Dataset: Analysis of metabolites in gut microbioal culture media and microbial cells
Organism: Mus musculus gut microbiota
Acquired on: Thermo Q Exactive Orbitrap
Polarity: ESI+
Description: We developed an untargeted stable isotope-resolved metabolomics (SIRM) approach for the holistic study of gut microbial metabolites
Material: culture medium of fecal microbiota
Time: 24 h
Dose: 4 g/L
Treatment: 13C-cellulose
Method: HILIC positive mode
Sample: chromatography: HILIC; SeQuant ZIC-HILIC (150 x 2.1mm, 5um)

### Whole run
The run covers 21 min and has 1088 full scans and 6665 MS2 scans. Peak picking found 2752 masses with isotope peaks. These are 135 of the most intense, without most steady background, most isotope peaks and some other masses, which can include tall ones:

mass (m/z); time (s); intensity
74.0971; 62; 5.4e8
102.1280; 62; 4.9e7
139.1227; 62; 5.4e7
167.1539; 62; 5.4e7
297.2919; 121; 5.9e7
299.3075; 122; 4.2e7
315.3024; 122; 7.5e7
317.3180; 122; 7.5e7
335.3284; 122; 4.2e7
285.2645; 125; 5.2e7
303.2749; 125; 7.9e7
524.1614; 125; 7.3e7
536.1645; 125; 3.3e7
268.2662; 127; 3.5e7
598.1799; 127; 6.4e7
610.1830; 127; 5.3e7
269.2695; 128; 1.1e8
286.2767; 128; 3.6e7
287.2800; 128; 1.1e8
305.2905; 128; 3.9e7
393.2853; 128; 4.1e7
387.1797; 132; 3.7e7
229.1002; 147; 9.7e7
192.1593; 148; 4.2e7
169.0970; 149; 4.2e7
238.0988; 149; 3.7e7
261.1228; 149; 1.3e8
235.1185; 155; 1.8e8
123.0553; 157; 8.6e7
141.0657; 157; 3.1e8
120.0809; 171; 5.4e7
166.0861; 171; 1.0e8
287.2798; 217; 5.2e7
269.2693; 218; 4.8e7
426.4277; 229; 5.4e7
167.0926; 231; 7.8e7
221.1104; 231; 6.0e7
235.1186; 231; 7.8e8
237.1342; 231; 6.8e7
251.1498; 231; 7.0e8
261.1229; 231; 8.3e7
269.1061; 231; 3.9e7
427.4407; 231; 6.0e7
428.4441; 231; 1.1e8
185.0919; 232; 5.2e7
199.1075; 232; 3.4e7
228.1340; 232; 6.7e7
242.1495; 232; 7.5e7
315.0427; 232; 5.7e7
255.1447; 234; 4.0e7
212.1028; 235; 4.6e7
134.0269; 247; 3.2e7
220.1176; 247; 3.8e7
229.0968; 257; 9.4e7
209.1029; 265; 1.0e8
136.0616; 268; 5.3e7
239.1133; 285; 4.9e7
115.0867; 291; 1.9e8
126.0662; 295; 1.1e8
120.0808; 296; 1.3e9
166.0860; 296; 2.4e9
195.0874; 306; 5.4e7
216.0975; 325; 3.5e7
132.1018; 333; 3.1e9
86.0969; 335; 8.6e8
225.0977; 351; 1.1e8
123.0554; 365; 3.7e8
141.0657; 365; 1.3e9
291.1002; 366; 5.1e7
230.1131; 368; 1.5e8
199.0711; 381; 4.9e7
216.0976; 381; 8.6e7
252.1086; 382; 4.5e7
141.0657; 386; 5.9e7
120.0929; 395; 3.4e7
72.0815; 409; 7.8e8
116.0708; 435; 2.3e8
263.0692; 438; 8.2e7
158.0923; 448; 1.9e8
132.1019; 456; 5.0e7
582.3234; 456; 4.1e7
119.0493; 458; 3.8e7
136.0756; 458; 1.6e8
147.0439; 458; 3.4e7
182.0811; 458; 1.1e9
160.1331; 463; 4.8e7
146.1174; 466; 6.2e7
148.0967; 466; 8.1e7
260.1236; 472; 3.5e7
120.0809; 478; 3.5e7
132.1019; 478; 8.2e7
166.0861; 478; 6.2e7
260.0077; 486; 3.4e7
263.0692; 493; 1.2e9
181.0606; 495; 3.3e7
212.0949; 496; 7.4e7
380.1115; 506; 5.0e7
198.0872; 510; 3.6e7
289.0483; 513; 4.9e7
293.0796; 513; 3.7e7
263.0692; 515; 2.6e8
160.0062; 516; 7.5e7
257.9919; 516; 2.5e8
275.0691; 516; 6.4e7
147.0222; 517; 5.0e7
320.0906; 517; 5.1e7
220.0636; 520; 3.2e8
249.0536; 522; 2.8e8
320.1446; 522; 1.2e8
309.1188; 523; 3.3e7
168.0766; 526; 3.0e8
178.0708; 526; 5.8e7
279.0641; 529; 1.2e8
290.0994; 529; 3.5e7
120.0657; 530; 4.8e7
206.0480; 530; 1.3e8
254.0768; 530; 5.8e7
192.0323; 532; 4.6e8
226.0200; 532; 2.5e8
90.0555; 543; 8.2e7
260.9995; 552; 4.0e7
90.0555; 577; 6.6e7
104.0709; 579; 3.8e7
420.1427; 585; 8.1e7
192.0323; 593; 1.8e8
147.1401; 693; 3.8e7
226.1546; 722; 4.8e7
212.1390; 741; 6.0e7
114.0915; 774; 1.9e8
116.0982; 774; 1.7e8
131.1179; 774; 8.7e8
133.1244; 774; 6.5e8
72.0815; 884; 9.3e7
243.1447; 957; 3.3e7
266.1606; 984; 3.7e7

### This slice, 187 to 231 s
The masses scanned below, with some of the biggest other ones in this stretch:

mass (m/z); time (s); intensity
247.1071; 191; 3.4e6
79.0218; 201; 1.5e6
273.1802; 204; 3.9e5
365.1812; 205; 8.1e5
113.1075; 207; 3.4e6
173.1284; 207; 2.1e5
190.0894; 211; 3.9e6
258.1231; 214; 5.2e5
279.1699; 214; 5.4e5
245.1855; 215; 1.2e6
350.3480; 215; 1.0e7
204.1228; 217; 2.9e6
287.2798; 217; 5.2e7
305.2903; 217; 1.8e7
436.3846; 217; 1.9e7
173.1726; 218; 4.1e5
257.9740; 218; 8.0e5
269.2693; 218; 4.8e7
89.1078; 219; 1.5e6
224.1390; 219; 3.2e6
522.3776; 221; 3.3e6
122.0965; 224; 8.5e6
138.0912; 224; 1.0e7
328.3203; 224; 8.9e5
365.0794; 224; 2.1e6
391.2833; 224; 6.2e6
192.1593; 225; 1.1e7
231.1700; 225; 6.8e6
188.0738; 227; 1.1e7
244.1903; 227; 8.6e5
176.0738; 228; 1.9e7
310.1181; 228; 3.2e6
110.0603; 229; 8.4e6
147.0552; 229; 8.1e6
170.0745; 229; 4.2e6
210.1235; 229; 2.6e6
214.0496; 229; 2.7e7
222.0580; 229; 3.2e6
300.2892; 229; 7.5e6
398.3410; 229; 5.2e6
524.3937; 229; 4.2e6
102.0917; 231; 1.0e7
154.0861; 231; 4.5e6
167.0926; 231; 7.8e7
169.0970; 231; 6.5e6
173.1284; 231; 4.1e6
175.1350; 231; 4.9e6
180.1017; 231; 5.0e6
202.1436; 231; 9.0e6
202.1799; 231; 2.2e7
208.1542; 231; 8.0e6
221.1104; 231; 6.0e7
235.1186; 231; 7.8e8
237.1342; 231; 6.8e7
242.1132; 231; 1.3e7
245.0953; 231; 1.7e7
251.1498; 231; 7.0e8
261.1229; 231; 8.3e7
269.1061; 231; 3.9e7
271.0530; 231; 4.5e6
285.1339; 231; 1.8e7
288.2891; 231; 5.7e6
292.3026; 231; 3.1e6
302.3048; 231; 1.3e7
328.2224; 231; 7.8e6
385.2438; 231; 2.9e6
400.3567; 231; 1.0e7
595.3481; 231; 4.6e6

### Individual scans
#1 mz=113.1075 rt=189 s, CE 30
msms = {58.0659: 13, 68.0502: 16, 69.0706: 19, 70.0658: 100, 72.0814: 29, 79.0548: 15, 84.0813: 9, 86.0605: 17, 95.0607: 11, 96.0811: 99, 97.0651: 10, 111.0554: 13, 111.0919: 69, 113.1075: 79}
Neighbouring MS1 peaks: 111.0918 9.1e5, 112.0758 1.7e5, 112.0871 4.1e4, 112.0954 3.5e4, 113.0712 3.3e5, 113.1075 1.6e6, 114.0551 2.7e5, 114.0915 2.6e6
Composition C6H13N2+; not identified further. Possibly formed in the source.
Peak assignments:
- 58.0659 C3H8N+ (loss of C3H5N)
- 68.0502 C4H6N+ (loss of C2H7N)
- 69.0706 C5H9+ (loss of CH4N2)
- 70.0658 C4H8N+ (loss of C2H5N)
- 72.0814 C4H10N+ (loss of C2H3N)
- 84.0813 C5H10N+ (loss of CH3N)
- 96.0811 C6H10N+ (loss of NH3)
- 113.1075 precursor

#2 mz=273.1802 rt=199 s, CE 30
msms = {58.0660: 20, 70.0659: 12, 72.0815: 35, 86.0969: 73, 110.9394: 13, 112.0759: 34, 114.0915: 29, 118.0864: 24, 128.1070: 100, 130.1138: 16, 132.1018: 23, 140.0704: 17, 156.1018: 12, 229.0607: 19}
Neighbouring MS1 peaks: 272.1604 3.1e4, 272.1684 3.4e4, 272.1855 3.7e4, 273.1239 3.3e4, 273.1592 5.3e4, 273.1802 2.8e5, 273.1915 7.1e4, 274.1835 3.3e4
Ion C13H25N2O4+, likely [M+H]+ of C13H24N2O4; structure open. Likely class: Carboxylic acids and derivatives.
Peak assignments:
- 58.0660 C3H8N+
- 70.0659 C4H8N+
- 72.0815 C4H10N+
- 86.0969 C5H12N+
- 112.0759 C6H10NO+
- 114.0915 C6H12NO+
- 118.0864 C5H12NO2+
- 128.1070 C7H14NO+
- 132.1018 C6H14NO2+
- 140.0704 C7H10NO2+
- 156.1018 C8H14NO2+

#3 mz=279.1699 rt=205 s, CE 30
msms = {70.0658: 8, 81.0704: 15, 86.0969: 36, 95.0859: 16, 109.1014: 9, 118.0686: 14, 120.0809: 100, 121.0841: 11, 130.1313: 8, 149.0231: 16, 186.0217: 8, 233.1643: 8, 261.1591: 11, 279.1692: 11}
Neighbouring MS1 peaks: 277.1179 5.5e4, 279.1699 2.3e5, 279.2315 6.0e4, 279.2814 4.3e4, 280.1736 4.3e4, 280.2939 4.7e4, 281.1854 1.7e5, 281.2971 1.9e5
Ion C15H23N2O3+, likely [M+H]+ of C15H22N2O3; structure open.
Candidates for C15H22N2O3 [M+H]+, with the chance of each:
- Phenylalanylisoleucine, CCC(C)C(NC(=O)C(N)Cc1ccccc1)C(=O)O (0.06)
- H-Leu-Phe-OH, CC(C)CC(N)C(=O)NC(Cc1ccccc1)C(=O)O (0.04)
- other (0.90)
Peak assignments:
- 70.0658 C4H8N+
- 81.0704 C6H9+
- 86.0969 C5H12N+
- 95.0859 C7H11+
- 109.1014 C8H13+
- 120.0809 C8H10N+
- 149.0231 C8H5O3+
- 233.1643 C14H21N2O+ (loss of CH2O2)
- 261.1591 C15H21N2O2+ (loss of H2O)
- 279.1692 precursor

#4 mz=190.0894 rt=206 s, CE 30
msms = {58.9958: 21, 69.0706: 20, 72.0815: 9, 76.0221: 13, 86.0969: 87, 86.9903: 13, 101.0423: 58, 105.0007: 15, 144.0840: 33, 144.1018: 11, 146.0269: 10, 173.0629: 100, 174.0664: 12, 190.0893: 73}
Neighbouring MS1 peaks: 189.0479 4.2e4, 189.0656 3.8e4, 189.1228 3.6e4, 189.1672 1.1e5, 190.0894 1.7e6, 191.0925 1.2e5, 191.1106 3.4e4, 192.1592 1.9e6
Ion C8H16NO2S+, likely [M+H]+ of C8H15NO2S; structure open. Likely class: Carboxylic acids and derivatives.
Candidates for C8H15NO2S [M+H]+, with the chance of each:
- 2-(2-methylpropyl)-1,3-thiazolidine-4-carboxylic acid, CC(C)CC1NC(C(=O)O)CS1 (0.57)
- 2-butan-2-yl-1,3-thiazolidine-4-carboxylic acid, CCC(C)C1NC(C(=O)O)CS1 (0.05)
- other (0.38)
Peak assignments:
- 58.9958 C2H3S+
- 69.0706 C5H9+
- 72.0815 C4H10N+
- 76.0221 C2H6NS+
- 86.0969 C5H12N+
- 86.9903 C3H3OS+
- 101.0423 C5H9S+ (loss of C3H7NO2)
- 105.0007 C3H5O2S+ (loss of C5H11N)
- 144.0840 C7H14NS+ (loss of CH2O2)
- 144.1018 C7H14NO2+ (loss of CH2S)
- 146.0269 C5H8NO2S+ (loss of C3H8)
- 173.0629 C8H13O2S+ (loss of NH3)
- 190.0893 precursor

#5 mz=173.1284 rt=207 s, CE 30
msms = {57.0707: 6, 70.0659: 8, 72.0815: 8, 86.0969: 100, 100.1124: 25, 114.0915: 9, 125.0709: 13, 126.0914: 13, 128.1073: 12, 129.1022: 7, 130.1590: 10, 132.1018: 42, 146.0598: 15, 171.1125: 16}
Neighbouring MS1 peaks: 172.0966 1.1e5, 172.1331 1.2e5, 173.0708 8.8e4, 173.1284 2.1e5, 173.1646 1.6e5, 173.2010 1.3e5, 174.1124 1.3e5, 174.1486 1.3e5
Composition C8H17N2O2+; not identified further. Likely class: Carboxylic acids and derivatives.
Peak assignments:
- 57.0707 C4H9+
- 70.0659 C4H8N+
- 72.0815 C4H10N+
- 86.0969 C5H12N+ (loss of C3H5NO2)
- 100.1124 C6H14N+ (loss of C2H3NO2)
- 114.0915 C6H12NO+ (loss of C2H5NO)
- 125.0709 C6H9N2O+
- 126.0914 C7H12NO+ (loss of CH5NO)
- 128.1073 C7H14NO+ (loss of CH3NO)
- 129.1022 C6H13N2O+ (loss of C2H4O)
- 132.1018 C6H14NO2+ (loss of C2H3N)

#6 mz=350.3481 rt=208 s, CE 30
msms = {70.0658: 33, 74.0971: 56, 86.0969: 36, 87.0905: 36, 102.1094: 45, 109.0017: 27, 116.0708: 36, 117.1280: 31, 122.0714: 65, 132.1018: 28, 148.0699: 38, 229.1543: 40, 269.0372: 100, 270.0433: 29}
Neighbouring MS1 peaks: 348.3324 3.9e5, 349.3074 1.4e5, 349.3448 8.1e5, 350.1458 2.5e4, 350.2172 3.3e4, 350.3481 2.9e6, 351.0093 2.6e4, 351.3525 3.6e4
Small ions: 132.1018 C6H14NO2+, 122.0714 C6H8N3+, 117.1280 C7H17O+, 116.0708 C5H10NO2+, 86.0969 C5H12N+, 74.0971 C4H12N+, 70.0658 C4H8N+. Commonly read as 86.0969 (leucine or isoleucine immonium), 70.0658 (proline immonium), though other structures fit. No confident formula. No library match.

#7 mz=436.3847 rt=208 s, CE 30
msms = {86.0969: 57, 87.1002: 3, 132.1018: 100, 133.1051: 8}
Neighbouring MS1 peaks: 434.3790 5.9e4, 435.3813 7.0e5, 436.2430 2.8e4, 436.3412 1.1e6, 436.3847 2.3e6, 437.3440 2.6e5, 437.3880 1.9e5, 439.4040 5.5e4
Small ions: 132.1018 C6H14NO2+, 86.0969 C5H12N+. Commonly read as 86.0969 (leucine or isoleucine immonium), though other structures fit. No confident formula. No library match.

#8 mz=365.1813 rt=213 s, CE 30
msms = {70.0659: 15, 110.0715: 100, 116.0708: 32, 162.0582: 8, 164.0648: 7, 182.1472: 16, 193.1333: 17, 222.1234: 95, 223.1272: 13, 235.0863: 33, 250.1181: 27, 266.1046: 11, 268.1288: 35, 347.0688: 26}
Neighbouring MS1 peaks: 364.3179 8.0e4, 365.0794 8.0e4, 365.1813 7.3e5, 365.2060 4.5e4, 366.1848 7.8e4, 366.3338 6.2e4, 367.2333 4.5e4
Ion C17H25N4O5+, likely [M+H]+ of C17H24N4O5; structure open. Likely class: Carboxylic acids and derivatives.
Peak assignments:
- 70.0659 C4H8N+
- 110.0715 C5H8N3+
- 116.0708 C5H10NO2+
- 193.1333 C11H17N2O+
- 222.1234 C11H16N3O2+
- 235.0863 C15H11N2O+
- 250.1181 C12H16N3O3+
- 266.1046 C16H14N2O2+•
- 268.1288 C12H18N3O4+ (loss of C5H7NO)

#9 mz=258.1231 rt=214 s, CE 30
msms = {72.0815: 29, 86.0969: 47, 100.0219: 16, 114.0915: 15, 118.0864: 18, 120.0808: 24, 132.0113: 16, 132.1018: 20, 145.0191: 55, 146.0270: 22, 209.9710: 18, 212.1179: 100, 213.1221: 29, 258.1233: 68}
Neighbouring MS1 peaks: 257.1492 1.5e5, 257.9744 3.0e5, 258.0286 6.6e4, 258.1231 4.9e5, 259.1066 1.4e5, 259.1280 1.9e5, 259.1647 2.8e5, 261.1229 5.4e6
Mass differences fit CH2O2 to 212.1179. Small ions: 132.1018 C6H14NO2+, 120.0808 C8H10N+, 118.0864 C5H12NO2+, 114.0915 C6H12NO+, 86.0969 C5H12N+, 72.0815 C4H10N+. Commonly read as 120.0808 (phenylalanine immonium), 86.0969 (leucine or isoleucine immonium), though other structures fit. No confident formula. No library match.

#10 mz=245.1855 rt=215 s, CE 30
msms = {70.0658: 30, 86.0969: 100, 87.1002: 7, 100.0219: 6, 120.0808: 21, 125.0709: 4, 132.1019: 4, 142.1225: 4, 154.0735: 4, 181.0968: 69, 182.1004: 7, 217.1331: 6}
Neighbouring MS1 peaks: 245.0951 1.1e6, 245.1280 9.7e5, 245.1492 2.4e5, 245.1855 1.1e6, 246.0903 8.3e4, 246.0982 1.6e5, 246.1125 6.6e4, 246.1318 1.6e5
Ion C12H25N2O3+, likely [M+H]+ of C12H24N2O3; structure open.
Peak assignments:
- 70.0658 C4H8N+
- 86.0969 C5H12N+
- 120.0808 C8H10N+
- 125.0709 C6H9N2O+
- 132.1019 C6H14NO2+

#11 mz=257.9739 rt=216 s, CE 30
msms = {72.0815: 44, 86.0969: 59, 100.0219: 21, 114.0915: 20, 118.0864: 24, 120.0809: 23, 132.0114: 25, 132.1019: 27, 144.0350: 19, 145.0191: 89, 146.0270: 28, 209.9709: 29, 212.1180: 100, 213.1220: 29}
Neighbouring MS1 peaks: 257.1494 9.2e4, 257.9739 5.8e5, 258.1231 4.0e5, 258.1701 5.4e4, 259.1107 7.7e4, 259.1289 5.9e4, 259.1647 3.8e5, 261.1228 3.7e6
Mass differences fit CH4S to 209.9709. No confident formula. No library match.

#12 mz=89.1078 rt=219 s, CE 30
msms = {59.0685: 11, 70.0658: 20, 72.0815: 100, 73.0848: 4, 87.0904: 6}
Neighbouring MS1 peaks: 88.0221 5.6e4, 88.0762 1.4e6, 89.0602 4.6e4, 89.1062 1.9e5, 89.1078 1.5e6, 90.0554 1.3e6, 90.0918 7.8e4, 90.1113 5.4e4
Mass differences fit NH3 to 72.0815. Small ions: 72.0815 C4H10N+. No confident formula. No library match.

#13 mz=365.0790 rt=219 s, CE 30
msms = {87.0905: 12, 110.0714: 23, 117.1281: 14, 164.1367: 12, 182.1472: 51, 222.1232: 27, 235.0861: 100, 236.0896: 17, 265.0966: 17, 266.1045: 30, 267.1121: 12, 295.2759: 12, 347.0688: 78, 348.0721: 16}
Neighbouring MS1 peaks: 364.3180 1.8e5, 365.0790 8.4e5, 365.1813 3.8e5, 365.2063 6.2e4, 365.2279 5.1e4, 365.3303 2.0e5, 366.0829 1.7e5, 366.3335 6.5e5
Mass differences fit H2O to 347.0688. Small ions: 117.1281 C7H17O+, 110.0714 C5H8N3+. Commonly read as 110.0714 (histidine immonium), though other structures fit. No confident formula. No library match. The spectrum may be mixed.

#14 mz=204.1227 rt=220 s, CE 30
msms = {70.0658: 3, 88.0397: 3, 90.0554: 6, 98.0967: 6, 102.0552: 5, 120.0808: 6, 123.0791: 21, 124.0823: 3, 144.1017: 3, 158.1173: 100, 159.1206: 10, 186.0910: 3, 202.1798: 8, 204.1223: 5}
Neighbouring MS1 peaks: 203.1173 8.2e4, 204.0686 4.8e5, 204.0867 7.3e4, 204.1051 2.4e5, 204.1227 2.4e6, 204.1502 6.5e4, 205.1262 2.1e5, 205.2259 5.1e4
Composition C9H18NO4+; not identified further. Likely class: Carboxylic acids and derivatives.
Peak assignments:
- 90.0554 C3H8NO2+
- 98.0967 C6H12N+
- 102.0552 C4H8NO2+
- 120.0808 C8H10N+
- 158.1173 C8H16NO2+ (loss of CH2O2)
- 204.1223 precursor

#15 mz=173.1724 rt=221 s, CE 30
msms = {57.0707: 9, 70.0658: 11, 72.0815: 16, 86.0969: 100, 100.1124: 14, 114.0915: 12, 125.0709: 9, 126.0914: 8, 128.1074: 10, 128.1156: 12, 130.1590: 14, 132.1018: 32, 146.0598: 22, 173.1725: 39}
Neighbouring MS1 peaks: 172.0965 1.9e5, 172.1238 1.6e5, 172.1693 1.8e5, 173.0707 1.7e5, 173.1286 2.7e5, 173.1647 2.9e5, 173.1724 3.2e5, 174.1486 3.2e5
No confident formula. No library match. The spectrum may be mixed.

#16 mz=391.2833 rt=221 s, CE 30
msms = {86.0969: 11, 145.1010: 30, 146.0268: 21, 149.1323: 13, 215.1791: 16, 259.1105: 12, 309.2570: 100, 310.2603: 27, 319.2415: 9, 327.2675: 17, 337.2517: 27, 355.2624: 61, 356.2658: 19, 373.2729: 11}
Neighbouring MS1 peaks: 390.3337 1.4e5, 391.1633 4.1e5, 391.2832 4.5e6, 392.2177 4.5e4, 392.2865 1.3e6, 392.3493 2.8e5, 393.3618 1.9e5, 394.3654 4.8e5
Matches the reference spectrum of 12-Ketolithocholic acid. Formula C24H38O4, ion [M+H]+, structure CC(CCC(=O)O)C1CCC2C3CCC4CC(O)CCC4(C)C3CC(=O)C12C.
Peak assignments:
- 145.1010 C11H13+
- 149.1323 C11H17+
- 215.1791 C16H23+
- 309.2570 C23H33+
- 319.2415 C24H31+
- 327.2675 C23H35O+ (loss of CH2O2 + H2O)
- 337.2517 C24H33O+ (loss of 3 H2O)
- 355.2624 C24H35O2+ (loss of 2 H2O)
- 373.2729 C24H37O3+ (loss of H2O)

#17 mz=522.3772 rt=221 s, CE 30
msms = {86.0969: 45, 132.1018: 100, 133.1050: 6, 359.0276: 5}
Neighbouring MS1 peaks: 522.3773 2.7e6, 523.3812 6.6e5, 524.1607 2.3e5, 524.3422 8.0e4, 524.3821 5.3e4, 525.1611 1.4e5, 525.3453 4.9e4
Best ion formula, uncertain: C30H52NO6+.
Candidates for C30H51NO6 [M+H]+, with the chance of each:
- CCC(C)C(NC1CCC2(C)C(C1)CC(O)C1C2CC(O)C2(C)C(C(C)CCC(=O)O)CCC12)C(=O)O (0.10)
- CC(C)CC(NC1CCC2(C)C(C1)CC(O)C1C2CC(O)C2(C)C(C(C)CCC(=O)O)CCC12)C(=O)O (0.04)
- CC(C)CC(NC(=O)CCC(C)C1CCC2C3C(O)C(O)C4CC(O)CCC4(C)C3CCC12C)C(=O)O (in silico) (0.03)
- other (0.83)
Peak assignments:
- 86.0969 C5H12N+
- 132.1018 C6H14NO2+

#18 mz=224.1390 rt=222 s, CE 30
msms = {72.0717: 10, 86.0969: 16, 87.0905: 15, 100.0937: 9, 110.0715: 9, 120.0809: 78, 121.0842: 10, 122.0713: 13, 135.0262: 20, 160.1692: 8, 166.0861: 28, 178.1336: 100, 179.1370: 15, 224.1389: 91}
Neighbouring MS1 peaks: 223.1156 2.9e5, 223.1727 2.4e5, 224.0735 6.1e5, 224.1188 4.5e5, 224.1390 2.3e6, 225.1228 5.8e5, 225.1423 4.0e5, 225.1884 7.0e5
Ion C11H18N3O2+, likely [M+H]+ of C11H17N3O2; structure open. Likely class: Carboxylic acids and derivatives.
Peak assignments:
- 86.0969 C5H12N+
- 110.0715 C5H8N3+
- 120.0809 C8H10N+
- 122.0713 C6H8N3+
- 166.0861 C9H12NO2+ (loss of C2H6N2)
- 178.1336 C10H16N3+ (loss of CH2O2)
- 224.1389 precursor

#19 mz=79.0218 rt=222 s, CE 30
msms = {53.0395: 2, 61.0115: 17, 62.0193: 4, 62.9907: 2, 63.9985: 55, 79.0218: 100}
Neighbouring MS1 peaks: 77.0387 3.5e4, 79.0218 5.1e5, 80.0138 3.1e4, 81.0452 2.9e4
Best ion formula, uncertain: C2H7OS+.
Candidates for C2H6OS [M+H]+, with the chance of each:
- Dimethyl sulfoxide, C[S+](C)[O-] (0.41)
- 2-Mercaptoethanol, OCCS (0.04)
- other (0.55)
Peak assignments:
- 61.0115 C2H5S+ (loss of H2O)
- 79.0218 precursor

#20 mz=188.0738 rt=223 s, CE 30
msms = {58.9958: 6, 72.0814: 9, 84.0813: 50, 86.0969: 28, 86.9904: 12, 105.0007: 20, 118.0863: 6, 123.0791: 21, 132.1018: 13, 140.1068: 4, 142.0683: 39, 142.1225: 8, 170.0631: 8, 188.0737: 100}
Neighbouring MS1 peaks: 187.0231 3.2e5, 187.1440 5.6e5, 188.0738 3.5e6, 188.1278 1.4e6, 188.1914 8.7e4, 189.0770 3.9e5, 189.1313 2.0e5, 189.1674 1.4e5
Composition C8H14NO2S+; not identified further. Likely class: Carboxylic acids and derivatives.
Peak assignments:
- 58.9958 C2H3S+
- 72.0814 C4H10N+
- 84.0813 C5H10N+
- 86.0969 C5H12N+
- 86.9904 C3H3OS+
- 105.0007 C3H5O2S+ (loss of C5H9N)
- 118.0863 C5H12NO2+ (loss of C3H2S)
- 140.1068 C8H14NO+ (loss of OS)
- 142.0683 C7H12NS+ (loss of CH2O2)
- 170.0631 C8H12NOS+ (loss of H2O)
- 188.0737 precursor

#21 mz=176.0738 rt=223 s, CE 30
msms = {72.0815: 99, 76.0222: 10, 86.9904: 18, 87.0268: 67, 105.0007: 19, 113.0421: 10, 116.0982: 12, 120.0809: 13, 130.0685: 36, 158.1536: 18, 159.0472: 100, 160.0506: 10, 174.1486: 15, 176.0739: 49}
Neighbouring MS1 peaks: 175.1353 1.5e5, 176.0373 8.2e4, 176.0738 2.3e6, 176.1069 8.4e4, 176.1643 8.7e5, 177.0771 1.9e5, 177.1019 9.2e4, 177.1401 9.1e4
Ion C7H14NO2S+, likely [M+H]+ of C7H13NO2S; structure open. Likely class: Carboxylic acids and derivatives.
Peak assignments:
- 72.0815 C4H10N+
- 76.0222 C2H6NS+
- 86.9904 C3H3OS+ (loss of C4H11NO)
- 87.0268 C4H7S+ (loss of C3H7NO2)
- 105.0007 C3H5O2S+ (loss of C4H9N)
- 113.0421 C6H9S+ (loss of CH5NO2)
- 130.0685 C6H12NS+ (loss of CH2O2)
- 159.0472 C7H11O2S+ (loss of NH3)
- 176.0739 precursor

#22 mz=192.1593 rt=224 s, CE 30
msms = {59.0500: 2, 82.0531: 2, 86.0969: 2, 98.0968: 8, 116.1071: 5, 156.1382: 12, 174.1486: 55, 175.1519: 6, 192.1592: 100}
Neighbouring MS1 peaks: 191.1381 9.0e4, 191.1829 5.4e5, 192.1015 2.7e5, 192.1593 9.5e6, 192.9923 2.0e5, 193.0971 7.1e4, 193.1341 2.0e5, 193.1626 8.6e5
[M+H]+ of Triisopropanolamine (C9H21NO3); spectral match. CC(O)CN(CC(C)O)CC(C)O.
Peak assignments:
- 59.0500 C3H7O+
- 98.0968 C6H12N+
- 116.1071 C6H14NO+ (loss of C3H8O2)
- 156.1382 C9H18NO+ (loss of 2 H2O)
- 174.1486 C9H20NO2+ (loss of H2O)
- 192.1592 precursor

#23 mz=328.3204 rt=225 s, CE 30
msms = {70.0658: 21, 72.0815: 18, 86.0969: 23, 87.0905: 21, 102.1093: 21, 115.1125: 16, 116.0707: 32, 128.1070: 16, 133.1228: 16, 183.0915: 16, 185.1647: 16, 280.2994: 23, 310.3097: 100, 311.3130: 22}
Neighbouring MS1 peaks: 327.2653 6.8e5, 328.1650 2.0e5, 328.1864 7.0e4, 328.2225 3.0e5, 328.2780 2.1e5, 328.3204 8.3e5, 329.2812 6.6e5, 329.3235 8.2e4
Composition C20H42NO2+; not identified further.
Peak assignments:
- 70.0658 C4H8N+
- 72.0815 C4H10N+
- 86.0969 C5H12N+
- 115.1125 C7H15O+
- 116.0707 C5H10NO2+
- 128.1070 C7H14NO+
- 133.1228 C7H17O2+
- 280.2994 C19H38N+ (loss of CH4O2)
- 310.3097 C20H40NO+ (loss of H2O)

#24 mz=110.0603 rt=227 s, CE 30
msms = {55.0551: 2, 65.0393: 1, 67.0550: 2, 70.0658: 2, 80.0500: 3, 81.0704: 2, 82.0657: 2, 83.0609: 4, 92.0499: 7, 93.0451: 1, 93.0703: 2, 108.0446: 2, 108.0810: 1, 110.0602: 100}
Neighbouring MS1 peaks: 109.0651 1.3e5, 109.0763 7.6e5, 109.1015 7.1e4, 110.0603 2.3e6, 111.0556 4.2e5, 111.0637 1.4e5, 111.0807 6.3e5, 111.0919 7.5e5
Ion C6H8NO+, likely [M+H]+ of C6H7NO; structure open.
Peak assignments:
- 55.0551 C4H7+ (loss of C2HNO)
- 65.0393 C5H5+ (loss of CH3NO)
- 67.0550 C5H7+ (loss of HNCO)
- 80.0500 C5H6N+ (loss of CH2O)
- 82.0657 C5H8N+ (loss of CO)
- 92.0499 C6H6N+ (loss of H2O)
- 110.0602 precursor

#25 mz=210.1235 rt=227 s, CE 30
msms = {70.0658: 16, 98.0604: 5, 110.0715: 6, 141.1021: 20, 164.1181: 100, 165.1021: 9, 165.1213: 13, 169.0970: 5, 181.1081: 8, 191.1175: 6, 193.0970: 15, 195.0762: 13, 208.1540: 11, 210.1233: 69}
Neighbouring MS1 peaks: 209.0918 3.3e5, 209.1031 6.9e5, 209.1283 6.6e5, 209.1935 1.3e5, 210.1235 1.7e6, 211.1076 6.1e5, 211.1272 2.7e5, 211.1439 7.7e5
Ion C10H16N3O2+, likely [M+H]+ of C10H15N3O2; structure open.
Candidates for C10H15N3O2 [M+H]+, with the chance of each:
- 3-methyl-2-(pyrazin-2-ylmethylamino)butanoic acid, CC(C)C(NCc1cnccn1)C(=O)O (0.19)
- other (0.81)
Peak assignments:
- 70.0658 C4H8N+
- 98.0604 C5H8NO+
- 110.0715 C5H8N3+
- 141.1021 C7H13N2O+ (loss of C3H3NO)
- 164.1181 C9H14N3+ (loss of CH2O2)
- 165.1021 C9H13N2O+ (loss of CH3NO)
- 169.0970 C8H13N2O2+ (loss of C2H3N)
- 193.0970 C10H13N2O2+ (loss of NH3)
- 210.1233 precursor

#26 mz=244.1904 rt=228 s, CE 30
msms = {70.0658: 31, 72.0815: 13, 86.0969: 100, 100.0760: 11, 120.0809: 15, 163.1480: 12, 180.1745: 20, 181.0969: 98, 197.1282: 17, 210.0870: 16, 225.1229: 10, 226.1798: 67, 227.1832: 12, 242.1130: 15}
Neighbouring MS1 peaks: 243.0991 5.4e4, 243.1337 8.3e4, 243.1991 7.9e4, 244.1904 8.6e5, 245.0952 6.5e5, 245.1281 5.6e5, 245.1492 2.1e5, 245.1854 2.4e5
Composition C13H26NO3+; not identified further.
Peak assignments:
- 70.0658 C4H8N+
- 72.0815 C4H10N+
- 86.0969 C5H12N+
- 100.0760 C5H10NO+
- 120.0809 C8H10N+
- 163.1480 C12H19+
- 180.1745 C12H22N+ (loss of CH2O2 + H2O)
- 226.1798 C13H24NO2+ (loss of H2O)

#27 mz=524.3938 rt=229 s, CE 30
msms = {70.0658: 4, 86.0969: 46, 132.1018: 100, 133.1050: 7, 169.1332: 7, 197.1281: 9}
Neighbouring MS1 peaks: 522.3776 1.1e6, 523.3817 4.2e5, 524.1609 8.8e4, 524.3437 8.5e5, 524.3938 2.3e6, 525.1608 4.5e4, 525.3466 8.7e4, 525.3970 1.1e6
Small ions: 132.1018 C6H14NO2+, 86.0969 C5H12N+. Commonly read as 86.0969 (leucine or isoleucine immonium), though other structures fit. No confident formula. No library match.

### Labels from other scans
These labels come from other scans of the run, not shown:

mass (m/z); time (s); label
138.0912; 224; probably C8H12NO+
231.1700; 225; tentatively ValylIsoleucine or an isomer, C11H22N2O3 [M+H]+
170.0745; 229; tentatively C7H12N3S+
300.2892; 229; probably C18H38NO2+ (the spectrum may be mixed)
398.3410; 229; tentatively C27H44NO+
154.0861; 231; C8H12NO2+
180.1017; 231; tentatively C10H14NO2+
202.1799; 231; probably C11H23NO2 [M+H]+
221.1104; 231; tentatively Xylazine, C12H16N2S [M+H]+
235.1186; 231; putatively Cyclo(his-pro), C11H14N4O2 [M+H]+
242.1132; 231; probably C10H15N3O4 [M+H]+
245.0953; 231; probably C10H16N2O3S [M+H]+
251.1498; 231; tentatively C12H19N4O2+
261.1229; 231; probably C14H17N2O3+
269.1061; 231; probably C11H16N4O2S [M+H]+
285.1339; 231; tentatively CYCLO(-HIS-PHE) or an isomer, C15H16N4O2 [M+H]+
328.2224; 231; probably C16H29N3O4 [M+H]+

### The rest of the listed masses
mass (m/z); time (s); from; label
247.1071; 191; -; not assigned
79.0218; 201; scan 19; tentatively C2H7OS+
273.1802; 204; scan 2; probably C13H24N2O4 [M+H]+
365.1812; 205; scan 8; probably C17H24N4O5 [M+H]+
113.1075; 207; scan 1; C6H13N2+
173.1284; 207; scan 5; C8H17N2O2+
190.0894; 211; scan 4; probably C8H15NO2S [M+H]+
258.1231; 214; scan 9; not assigned
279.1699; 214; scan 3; probably C15H22N2O3 [M+H]+
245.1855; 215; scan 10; probably C12H24N2O3 [M+H]+
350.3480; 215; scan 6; not assigned
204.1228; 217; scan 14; C9H18NO4+
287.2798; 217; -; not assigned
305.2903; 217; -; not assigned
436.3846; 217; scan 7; not assigned
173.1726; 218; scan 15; not assigned
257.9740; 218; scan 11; not assigned
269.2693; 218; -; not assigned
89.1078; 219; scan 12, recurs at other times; not assigned (perhaps background, or a peak's tail)
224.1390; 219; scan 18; probably C11H17N3O2 [M+H]+
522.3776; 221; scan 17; tentatively C30H52NO6+
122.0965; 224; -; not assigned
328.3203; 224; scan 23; C20H42NO2+
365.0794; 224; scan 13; not assigned
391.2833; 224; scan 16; putatively 12-Ketolithocholic acid, C24H38O4 [M+H]+
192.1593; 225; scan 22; putatively Triisopropanolamine, C9H21NO3 [M+H]+, usually a lab contaminant
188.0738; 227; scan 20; C8H14NO2S+
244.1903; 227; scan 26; C13H26NO3+
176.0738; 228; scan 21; probably C7H13NO2S [M+H]+
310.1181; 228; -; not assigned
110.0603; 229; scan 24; probably C6H7NO [M+H]+
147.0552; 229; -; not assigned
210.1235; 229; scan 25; probably C10H15N3O2 [M+H]+
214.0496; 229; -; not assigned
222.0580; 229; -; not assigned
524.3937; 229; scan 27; not assigned
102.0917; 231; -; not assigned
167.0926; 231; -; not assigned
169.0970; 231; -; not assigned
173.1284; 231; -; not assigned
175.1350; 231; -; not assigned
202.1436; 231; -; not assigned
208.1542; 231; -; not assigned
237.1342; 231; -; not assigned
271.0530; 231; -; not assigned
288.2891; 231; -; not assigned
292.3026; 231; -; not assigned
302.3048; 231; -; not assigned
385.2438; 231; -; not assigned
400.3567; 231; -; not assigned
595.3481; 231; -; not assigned